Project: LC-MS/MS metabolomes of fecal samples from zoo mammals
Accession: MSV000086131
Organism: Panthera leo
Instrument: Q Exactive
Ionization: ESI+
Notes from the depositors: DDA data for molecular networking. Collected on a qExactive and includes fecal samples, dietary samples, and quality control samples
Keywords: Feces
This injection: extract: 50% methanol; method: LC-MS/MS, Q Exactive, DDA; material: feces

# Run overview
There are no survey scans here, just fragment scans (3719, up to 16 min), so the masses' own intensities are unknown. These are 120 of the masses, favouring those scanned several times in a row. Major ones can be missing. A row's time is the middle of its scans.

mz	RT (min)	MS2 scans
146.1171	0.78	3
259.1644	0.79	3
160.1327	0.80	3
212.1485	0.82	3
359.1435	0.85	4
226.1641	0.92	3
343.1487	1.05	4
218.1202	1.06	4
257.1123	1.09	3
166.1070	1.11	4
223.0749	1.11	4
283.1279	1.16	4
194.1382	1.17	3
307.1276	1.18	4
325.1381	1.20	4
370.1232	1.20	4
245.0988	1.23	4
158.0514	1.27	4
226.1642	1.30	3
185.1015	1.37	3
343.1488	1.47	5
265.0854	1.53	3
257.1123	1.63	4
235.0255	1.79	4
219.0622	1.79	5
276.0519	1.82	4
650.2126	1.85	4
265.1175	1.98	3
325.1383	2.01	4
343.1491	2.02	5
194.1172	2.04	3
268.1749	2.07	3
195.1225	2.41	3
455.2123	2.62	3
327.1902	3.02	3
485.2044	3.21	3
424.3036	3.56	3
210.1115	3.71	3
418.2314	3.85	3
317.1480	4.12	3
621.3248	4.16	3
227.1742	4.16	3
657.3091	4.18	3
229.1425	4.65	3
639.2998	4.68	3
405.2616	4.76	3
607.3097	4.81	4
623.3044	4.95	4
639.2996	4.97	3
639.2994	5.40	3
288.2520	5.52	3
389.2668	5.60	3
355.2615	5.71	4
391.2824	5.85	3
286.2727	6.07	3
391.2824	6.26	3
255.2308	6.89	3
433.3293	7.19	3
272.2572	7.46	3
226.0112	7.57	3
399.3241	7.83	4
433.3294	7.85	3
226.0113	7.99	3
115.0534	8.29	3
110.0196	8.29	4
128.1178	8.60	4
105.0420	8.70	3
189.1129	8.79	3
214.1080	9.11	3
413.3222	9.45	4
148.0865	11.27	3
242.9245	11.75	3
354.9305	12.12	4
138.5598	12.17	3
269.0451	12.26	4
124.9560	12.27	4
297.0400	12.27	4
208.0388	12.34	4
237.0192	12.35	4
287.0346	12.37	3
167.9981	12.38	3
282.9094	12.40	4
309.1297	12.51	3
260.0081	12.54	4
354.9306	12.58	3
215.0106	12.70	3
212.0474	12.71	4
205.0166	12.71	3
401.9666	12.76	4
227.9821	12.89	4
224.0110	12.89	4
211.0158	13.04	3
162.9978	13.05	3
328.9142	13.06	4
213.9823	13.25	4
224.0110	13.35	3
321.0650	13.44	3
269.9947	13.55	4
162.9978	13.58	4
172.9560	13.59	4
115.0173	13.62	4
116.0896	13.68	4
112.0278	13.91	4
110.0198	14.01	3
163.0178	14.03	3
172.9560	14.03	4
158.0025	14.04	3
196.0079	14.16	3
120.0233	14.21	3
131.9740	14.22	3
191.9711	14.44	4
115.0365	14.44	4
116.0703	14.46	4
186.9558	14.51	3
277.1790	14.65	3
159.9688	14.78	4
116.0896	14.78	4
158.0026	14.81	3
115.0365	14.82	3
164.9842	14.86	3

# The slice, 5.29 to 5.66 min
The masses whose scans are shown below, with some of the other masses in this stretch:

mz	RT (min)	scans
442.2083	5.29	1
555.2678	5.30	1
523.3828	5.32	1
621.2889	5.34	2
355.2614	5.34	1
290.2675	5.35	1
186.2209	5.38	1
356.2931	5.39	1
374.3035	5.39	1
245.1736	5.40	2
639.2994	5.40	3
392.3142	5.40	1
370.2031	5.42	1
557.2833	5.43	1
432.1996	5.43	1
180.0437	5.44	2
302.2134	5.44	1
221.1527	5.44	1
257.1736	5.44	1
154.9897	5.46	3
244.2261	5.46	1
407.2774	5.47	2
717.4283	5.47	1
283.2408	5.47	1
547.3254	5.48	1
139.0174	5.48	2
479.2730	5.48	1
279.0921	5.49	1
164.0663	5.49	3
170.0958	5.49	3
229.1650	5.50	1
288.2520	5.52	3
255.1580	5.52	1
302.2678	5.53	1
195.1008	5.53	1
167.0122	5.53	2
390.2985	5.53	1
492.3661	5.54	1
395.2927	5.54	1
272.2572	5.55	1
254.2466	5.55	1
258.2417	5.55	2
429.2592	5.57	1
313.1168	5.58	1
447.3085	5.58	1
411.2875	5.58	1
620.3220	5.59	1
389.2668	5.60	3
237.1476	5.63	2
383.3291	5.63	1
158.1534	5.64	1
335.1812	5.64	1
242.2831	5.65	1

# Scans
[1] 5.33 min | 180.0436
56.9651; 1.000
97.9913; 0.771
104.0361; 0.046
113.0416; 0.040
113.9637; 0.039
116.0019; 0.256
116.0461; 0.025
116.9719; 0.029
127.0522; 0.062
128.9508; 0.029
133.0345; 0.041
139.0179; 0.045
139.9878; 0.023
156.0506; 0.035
Likely calcium adduct ion: CaC6H10N3O+.

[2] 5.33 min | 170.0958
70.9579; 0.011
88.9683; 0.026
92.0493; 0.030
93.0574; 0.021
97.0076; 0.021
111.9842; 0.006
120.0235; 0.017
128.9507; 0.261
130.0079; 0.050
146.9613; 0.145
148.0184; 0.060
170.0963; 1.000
Best ion formula, uncertain: C12H12N+.

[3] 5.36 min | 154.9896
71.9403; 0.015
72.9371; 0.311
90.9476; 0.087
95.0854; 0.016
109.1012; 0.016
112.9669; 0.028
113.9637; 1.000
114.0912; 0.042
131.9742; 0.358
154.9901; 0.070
Likely inorganic or metal-containing ion.

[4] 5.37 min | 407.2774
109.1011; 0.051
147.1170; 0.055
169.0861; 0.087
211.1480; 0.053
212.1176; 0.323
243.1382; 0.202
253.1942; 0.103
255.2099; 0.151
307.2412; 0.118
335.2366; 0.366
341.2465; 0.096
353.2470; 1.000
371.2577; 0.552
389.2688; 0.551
C24H39O5+; most likely C24H38O5 as [M+H]+. No structure assigned.
Ranked candidates for C24H38O5 [M+H]+: 5% 3alpha,12beta-Dihydroxy-11-oxo-5beta-cholan-24-oic Acid, CC(CCC(=O)O)C1CCC2C3CCC4CC(O)CCC4(C)C3C(=O)C(O)C12C | 5% 3-alpha-7-beta-12-keto, CC(CCC(=O)O)C1CCC2C3C(O)CC4CC(O)CCC4(C)C3CC(=O)C12C | 4% 3alpha,9alpha-Dihydroxy-11-oxo-5beta-cholan-24-oic Acid, CC(CCC(=O)O)C1CCC2C3CCC4CC(O)CCC4(C)C3(O)C(=O)CC12C | 3% CC(CCC(=O)O)C1CCC2C3C(O)C(=O)C4CC(O)CCC4(C)C3CCC12C | 83% none of these
Annotated peaks: 109.1011 C8H13+ | 147.1170 C11H15+ | 169.0861 C9H13O3+ | 211.1480 C16H19+ | 255.2099 C19H27+ | 307.2412 C23H31+ | 335.2366 C24H31O+ | 341.2465 C23H33O2+ | 353.2470 C24H33O2+ loss of 3 H2O | 371.2577 C24H35O3+ loss of 2 H2O | 389.2688 C24H37O4+ loss of H2O

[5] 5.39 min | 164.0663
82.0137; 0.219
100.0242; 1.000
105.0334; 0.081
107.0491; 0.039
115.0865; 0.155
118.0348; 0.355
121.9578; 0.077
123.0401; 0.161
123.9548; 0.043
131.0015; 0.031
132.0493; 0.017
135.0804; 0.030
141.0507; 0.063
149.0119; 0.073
Likely magnesium adduct ion: MgC6H10N3O+.

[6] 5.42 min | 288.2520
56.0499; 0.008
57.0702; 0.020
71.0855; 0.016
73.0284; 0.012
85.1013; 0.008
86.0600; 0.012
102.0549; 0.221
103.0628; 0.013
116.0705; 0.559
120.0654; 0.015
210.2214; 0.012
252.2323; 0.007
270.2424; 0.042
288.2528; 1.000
[M+H]+ of C16H33NO3; probably 2-(dodecylamino)-3-hydroxybutanoic acid, CCCCCCCCCCCCNC(C(=O)O)C(C)O or a near isomer.
Ranked candidates for C16H33NO3 [M+H]+: 35% 2-(dodecylamino)-3-hydroxybutanoic acid, CCCCCCCCCCCCNC(C(=O)O)C(C)O | 6% 3-[2-hydroxydodecyl(methyl)amino]propanoic acid, CCCCCCCCCCC(O)CN(C)CCC(=O)O | 59% none of these
Annotated peaks: 102.0549 C4H8NO2+ | 116.0705 C5H10NO2+ | 270.2424 C16H32NO2+ loss of H2O | 288.2528 C16H34NO3+ precursor

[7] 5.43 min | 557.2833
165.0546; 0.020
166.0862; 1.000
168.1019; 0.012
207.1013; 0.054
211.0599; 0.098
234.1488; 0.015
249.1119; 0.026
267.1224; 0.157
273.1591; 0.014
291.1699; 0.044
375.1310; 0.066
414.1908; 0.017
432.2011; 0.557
Best ion formula, uncertain: C30H41N2O8+.
Annotated peaks: 166.0862 C9H12NO2+ | 207.1013 C12H15O3+ | 211.0599 C10H11O5+ | 267.1224 C14H19O5+ | 291.1699 C16H23N2O3+ | 432.2011 C23H30NO7+

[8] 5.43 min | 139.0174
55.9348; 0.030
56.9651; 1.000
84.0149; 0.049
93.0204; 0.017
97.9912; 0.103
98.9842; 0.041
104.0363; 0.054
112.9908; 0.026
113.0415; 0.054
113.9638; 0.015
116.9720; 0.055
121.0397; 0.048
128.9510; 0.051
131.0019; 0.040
Likely calcium adduct ion: CaC4H7N2O+.

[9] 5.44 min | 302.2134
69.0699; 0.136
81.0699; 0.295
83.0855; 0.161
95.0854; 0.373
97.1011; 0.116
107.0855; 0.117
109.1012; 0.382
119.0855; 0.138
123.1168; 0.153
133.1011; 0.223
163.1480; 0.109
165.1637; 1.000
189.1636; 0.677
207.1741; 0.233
Best ion formula, uncertain: C16H32NO2S+.
Annotated peaks: 69.0699 C5H9+ | 81.0699 C6H9+ | 83.0855 C6H11+ | 95.0854 C7H11+ | 97.1011 C7H13+ | 107.0855 C8H11+ | 109.1012 C8H13+ | 119.0855 C9H11+ | 123.1168 C9H15+ | 133.1011 C10H13+ | 163.1480 C12H19+ | 165.1637 C12H21+ | 189.1636 C14H21+ | 207.1741 C14H23O+

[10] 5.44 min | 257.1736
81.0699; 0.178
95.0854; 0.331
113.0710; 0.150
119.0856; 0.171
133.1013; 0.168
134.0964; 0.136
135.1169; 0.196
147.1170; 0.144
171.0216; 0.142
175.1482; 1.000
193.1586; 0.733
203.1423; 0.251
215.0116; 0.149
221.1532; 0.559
C14H25O4+; most likely C14H24O4 as [M+H]+. No structure assigned. Likely class: Fatty Acyls.
Annotated peaks: 81.0699 C6H9+ | 95.0854 C7H11+ | 119.0856 C9H11+ | 133.1013 C10H13+ | 135.1169 C10H15+ | 147.1170 C11H15+ | 175.1482 C13H19+ | 193.1586 C13H21O+ loss of CH2O2 + H2O | 203.1423 C14H19O+ loss of 3 H2O | 221.1532 C14H21O2+ loss of 2 H2O

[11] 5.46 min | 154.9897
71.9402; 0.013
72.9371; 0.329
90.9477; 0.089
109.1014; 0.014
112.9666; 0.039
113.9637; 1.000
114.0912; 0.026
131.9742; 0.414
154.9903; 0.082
Likely inorganic or metal-containing ion.

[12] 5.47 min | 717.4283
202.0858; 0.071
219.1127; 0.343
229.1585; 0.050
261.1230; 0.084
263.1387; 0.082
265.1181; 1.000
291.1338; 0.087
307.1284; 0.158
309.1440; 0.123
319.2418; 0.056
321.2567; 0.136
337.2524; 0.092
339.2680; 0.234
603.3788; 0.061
Best ion formula, uncertain: C39H61N2O10+.
Annotated peaks: 202.0858 C12H12NO2+ | 219.1127 C12H15N2O2+ | 229.1585 C16H21O+ | 261.1230 C14H17N2O3+ | 263.1387 C14H19N2O3+ | 265.1181 C13H17N2O4+ | 291.1338 C15H19N2O4+ | 307.1284 C15H19N2O5+ | 309.1440 C15H21N2O5+ | 319.2418 C24H31+ | 321.2567 C24H33+ | 337.2524 C24H33O+ | 339.2680 C24H35O+ | 603.3788 C37H51N2O5+

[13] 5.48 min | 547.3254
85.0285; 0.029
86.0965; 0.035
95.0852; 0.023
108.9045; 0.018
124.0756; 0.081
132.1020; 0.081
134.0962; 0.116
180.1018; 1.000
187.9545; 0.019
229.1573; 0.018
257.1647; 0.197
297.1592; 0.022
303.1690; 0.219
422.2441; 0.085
Best ion formula, uncertain: C32H43N4O4+.
Annotated peaks: 124.0756 C7H10NO+ | 132.1020 C6H14NO2+ | 134.0962 C9H12N+ | 180.1018 C10H14NO2+ | 257.1647 C16H21N2O+ | 422.2441 C25H32N3O3+

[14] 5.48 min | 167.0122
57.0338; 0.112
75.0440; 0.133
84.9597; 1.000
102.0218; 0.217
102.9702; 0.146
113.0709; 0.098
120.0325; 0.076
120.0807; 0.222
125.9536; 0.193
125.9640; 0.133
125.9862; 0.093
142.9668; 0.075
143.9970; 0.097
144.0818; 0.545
Likely calcium adduct ion: CaC5H7N2O2+.

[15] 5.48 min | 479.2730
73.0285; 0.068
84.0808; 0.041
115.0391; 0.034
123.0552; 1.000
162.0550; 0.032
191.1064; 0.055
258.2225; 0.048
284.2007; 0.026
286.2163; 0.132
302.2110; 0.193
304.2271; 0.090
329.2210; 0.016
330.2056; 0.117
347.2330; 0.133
Best ion formula, uncertain: C25H39N2O7+.
Annotated peaks: 73.0285 C3H5O2+ | 84.0808 C5H10N+ | 123.0552 C6H7N2O+ | 191.1064 C12H15O2+ | 286.2163 C19H28NO+ | 302.2110 C19H28NO2+ | 304.2271 C19H30NO2+ | 330.2056 C20H28NO3+ | 347.2330 C20H31N2O3+

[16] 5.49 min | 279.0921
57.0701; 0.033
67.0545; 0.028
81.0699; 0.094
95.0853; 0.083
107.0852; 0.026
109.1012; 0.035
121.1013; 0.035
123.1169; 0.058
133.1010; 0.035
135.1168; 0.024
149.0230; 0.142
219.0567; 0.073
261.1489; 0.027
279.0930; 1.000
Best ion formula, uncertain: C18H16OP+. A better scan would help confirm this.

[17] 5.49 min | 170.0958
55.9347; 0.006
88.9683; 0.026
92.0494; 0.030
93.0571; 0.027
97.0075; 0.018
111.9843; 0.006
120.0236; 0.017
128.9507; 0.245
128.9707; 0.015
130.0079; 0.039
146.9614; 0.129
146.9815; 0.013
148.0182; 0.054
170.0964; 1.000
Best ion formula, uncertain: C12H12N+.

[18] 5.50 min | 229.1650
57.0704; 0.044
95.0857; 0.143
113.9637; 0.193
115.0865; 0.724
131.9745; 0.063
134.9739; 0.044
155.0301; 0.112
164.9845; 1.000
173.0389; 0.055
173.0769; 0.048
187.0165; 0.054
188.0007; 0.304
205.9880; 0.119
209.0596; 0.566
Ion formula C10H21N4O2+; adduct and structure open. A better scan would help confirm this. Some main peaks are unassigned, so the spectrum may be mixed.

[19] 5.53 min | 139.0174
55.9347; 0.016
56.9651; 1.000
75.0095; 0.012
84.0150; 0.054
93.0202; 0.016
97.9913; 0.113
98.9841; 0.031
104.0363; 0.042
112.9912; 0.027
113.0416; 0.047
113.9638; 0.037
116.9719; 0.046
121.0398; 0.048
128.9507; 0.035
Likely calcium adduct ion: CaC4H7N2O+.

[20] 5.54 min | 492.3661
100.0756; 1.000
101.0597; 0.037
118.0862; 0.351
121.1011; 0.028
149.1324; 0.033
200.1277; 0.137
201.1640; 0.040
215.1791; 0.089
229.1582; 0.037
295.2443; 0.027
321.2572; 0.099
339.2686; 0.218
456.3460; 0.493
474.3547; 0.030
[M+H]+ of C29H49NO5; probably Val-DCA, CC(C)C(NC(=O)CCC(C)C1CCC2C3CCC4CC(O)CCC4(C)C3CC(O)C12C)C(=O)O or a near isomer.
Annotated peaks: 100.0756 C5H10NO+ | 118.0862 C5H12NO2+ | 200.1277 C10H18NO3+ | 201.1640 C15H21+ | 215.1791 C16H23+ | 456.3460 C29H46NO3+ loss of 2 H2O

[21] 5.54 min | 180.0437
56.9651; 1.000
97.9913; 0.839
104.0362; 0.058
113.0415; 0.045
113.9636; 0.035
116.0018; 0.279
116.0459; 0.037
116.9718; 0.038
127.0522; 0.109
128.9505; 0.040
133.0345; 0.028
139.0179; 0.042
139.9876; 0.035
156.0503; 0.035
Likely calcium adduct ion: CaC6H10N3O+.

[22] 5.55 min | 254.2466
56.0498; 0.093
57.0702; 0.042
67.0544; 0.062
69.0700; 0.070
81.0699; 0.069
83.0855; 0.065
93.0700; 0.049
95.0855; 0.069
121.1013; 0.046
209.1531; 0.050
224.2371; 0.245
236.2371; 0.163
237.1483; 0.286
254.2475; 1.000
Ion formula C16H32NO+; adduct and structure open.
Annotated peaks: 56.0498 C3H6N+ | 57.0702 C4H9+ | 67.0544 C5H7+ | 69.0700 C5H9+ | 81.0699 C6H9+ | 83.0855 C6H11+ | 93.0700 C7H9+ | 95.0855 C7H11+ | 121.1013 C9H13+ | 224.2371 C15H30N+ loss of CH2O | 236.2371 C16H30N+ loss of H2O | 254.2475 C16H32NO+ precursor

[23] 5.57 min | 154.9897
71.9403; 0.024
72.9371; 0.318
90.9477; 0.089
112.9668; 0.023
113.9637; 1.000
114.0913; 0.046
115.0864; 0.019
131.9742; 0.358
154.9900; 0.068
Likely inorganic or metal-containing ion.

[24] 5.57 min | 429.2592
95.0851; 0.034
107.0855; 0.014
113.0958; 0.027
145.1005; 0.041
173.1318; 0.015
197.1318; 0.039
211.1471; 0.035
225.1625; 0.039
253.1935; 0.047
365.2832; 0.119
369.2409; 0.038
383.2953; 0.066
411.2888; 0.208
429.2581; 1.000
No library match. No formula scored well. Losses from the precursor: C2H4O2 to 369.2409. Fragments with one fitting formula: 113.0958 C7H13O+, 107.0855 C8H11+, 95.0851 C7H11+.

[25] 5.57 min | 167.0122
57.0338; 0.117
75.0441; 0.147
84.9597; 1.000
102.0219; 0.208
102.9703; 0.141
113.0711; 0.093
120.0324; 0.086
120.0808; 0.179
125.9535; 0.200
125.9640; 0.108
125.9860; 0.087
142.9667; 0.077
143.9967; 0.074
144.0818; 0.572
Likely calcium adduct ion: CaC5H7N2O2+.

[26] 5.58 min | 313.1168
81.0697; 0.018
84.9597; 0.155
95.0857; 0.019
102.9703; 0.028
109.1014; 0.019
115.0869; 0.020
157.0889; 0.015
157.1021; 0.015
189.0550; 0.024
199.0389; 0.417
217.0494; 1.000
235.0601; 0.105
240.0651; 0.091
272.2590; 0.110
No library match. Candidate ion formulas, none certain: C17H17N2O4+ 0.90. The first would be C17H16N2O4 as [M+H]+. Assuming C17H17N2O4+: fragment formulas: 240.0651 C14H10NO3+, 217.0494 C12H9O4+, 199.0389 C12H7O3+.

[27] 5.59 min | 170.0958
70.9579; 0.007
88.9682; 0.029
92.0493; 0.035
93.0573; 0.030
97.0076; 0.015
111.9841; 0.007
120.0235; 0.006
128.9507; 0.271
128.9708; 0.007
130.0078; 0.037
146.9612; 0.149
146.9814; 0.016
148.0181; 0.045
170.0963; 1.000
Best ion formula, uncertain: C12H12N+.

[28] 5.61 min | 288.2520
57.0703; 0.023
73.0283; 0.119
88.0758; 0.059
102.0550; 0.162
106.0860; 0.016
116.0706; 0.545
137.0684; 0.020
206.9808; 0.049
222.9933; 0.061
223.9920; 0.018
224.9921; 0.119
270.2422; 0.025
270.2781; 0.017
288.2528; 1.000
C16H34NO3+; most likely C16H33NO3 as [M+H]+. No structure assigned.
Ranked candidates for C16H33NO3 [M+H]+: 11% 2-(dodecylamino)-3-hydroxybutanoic acid, CCCCCCCCCCCCNC(C(=O)O)C(C)O | 8% Lauryl diethanolamide, CCCCCCCCCCCC(=O)N(CCO)CCO | 81% none of these
Annotated peaks: 57.0703 C4H9+ | 73.0283 C3H5O2+ | 88.0758 C4H10NO+ | 102.0550 C4H8NO2+ | 116.0706 C5H10NO2+ | 270.2422 C16H32NO2+ loss of H2O | 288.2528 C16H34NO3+ precursor

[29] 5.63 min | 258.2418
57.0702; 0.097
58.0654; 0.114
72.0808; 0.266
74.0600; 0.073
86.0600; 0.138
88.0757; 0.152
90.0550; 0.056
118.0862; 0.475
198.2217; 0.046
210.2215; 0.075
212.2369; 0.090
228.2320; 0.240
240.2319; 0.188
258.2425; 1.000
Ion formula C15H32NO2+; adduct and structure open.
Annotated peaks: 57.0702 C4H9+ | 58.0654 C3H8N+ | 72.0808 C4H10N+ | 74.0600 C3H8NO+ | 86.0600 C4H8NO+ | 88.0757 C4H10NO+ | 90.0550 C3H8NO2+ | 118.0862 C5H12NO2+ | 198.2217 C13H28N+ loss of C2H4O2 | 210.2215 C14H28N+ loss of CH4O2 | 212.2369 C14H30N+ loss of CH2O2 | 228.2320 C14H30NO+ loss of CH2O | 240.2319 C15H30NO+ loss of H2O | 258.2425 C15H32NO2+ precursor

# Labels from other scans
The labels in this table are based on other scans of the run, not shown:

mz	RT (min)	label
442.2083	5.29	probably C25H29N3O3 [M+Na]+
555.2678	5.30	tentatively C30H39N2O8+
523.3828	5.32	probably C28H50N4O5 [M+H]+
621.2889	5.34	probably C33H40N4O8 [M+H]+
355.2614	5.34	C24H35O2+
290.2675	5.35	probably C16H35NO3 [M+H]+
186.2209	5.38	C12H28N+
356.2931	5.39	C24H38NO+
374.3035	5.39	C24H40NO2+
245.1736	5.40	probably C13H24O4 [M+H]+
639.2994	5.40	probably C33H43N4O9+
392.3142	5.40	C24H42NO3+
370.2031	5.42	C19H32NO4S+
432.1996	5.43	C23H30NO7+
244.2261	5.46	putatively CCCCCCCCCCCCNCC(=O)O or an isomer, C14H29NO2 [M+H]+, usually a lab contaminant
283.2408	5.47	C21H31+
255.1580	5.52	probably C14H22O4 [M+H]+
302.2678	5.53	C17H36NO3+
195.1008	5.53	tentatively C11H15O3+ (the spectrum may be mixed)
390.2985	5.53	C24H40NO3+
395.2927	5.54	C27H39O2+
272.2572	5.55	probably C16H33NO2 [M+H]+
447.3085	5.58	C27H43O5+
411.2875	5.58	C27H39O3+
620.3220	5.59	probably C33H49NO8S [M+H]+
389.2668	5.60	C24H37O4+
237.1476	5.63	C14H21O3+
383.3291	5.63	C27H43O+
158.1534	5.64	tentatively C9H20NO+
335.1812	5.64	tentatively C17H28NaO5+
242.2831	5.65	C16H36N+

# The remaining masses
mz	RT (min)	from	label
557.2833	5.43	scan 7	tentatively C30H41N2O8+
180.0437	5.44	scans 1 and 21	probably a calcium adduct ion
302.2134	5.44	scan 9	tentatively C16H32NO2S+
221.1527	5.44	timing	probably [M+H-2H2O]+ of the molecule that gives 257.1736 (C14H24O4)
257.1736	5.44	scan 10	probably C14H24O4 [M+H]+
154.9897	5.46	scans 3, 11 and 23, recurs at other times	probably an inorganic or metal-containing ion (perhaps background, or a peak's tail)
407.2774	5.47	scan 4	probably C24H38O5 [M+H]+
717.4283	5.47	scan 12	tentatively C39H61N2O10+
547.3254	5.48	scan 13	tentatively C32H43N4O4+
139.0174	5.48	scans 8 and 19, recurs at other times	probably a calcium adduct ion (perhaps background, or a peak's tail)
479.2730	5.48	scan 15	tentatively C25H39N2O7+
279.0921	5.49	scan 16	tentatively C18H16OP+
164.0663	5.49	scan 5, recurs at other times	probably a magnesium adduct ion (perhaps background, or a peak's tail)
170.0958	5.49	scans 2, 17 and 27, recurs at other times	tentatively C12H12N+ (perhaps background, or a peak's tail)
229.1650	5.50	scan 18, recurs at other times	probably C10H21N4O2+ (the spectrum may be mixed) (perhaps background, or a peak's tail)
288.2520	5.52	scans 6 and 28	likely 2-(dodecylamino)-3-hydroxybutanoic acid or an isomer, C16H33NO3 [M+H]+
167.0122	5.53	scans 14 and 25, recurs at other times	probably a calcium adduct ion (perhaps background, or a peak's tail)
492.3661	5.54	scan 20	likely Val-DCA or an isomer, C29H49NO5 [M+H]+
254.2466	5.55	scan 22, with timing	probably [M+H-H2O]+ of the molecule that gives 272.2572 (C16H33NO2)
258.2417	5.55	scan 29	C15H32NO2+
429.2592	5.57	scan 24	unassigned
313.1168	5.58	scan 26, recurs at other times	unassigned (perhaps background, or a peak's tail)

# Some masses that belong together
- At 5.44 min, 2 masses probably come from one molecule, C14H24O4: 257.1736 [M+H]+ and 221.1527 [M+H-2H2O]+.
- At 5.55 min, 2 masses probably come from one molecule, C16H33NO2: 272.2572 [M+H]+ and 254.2466 [M+H-H2O]+.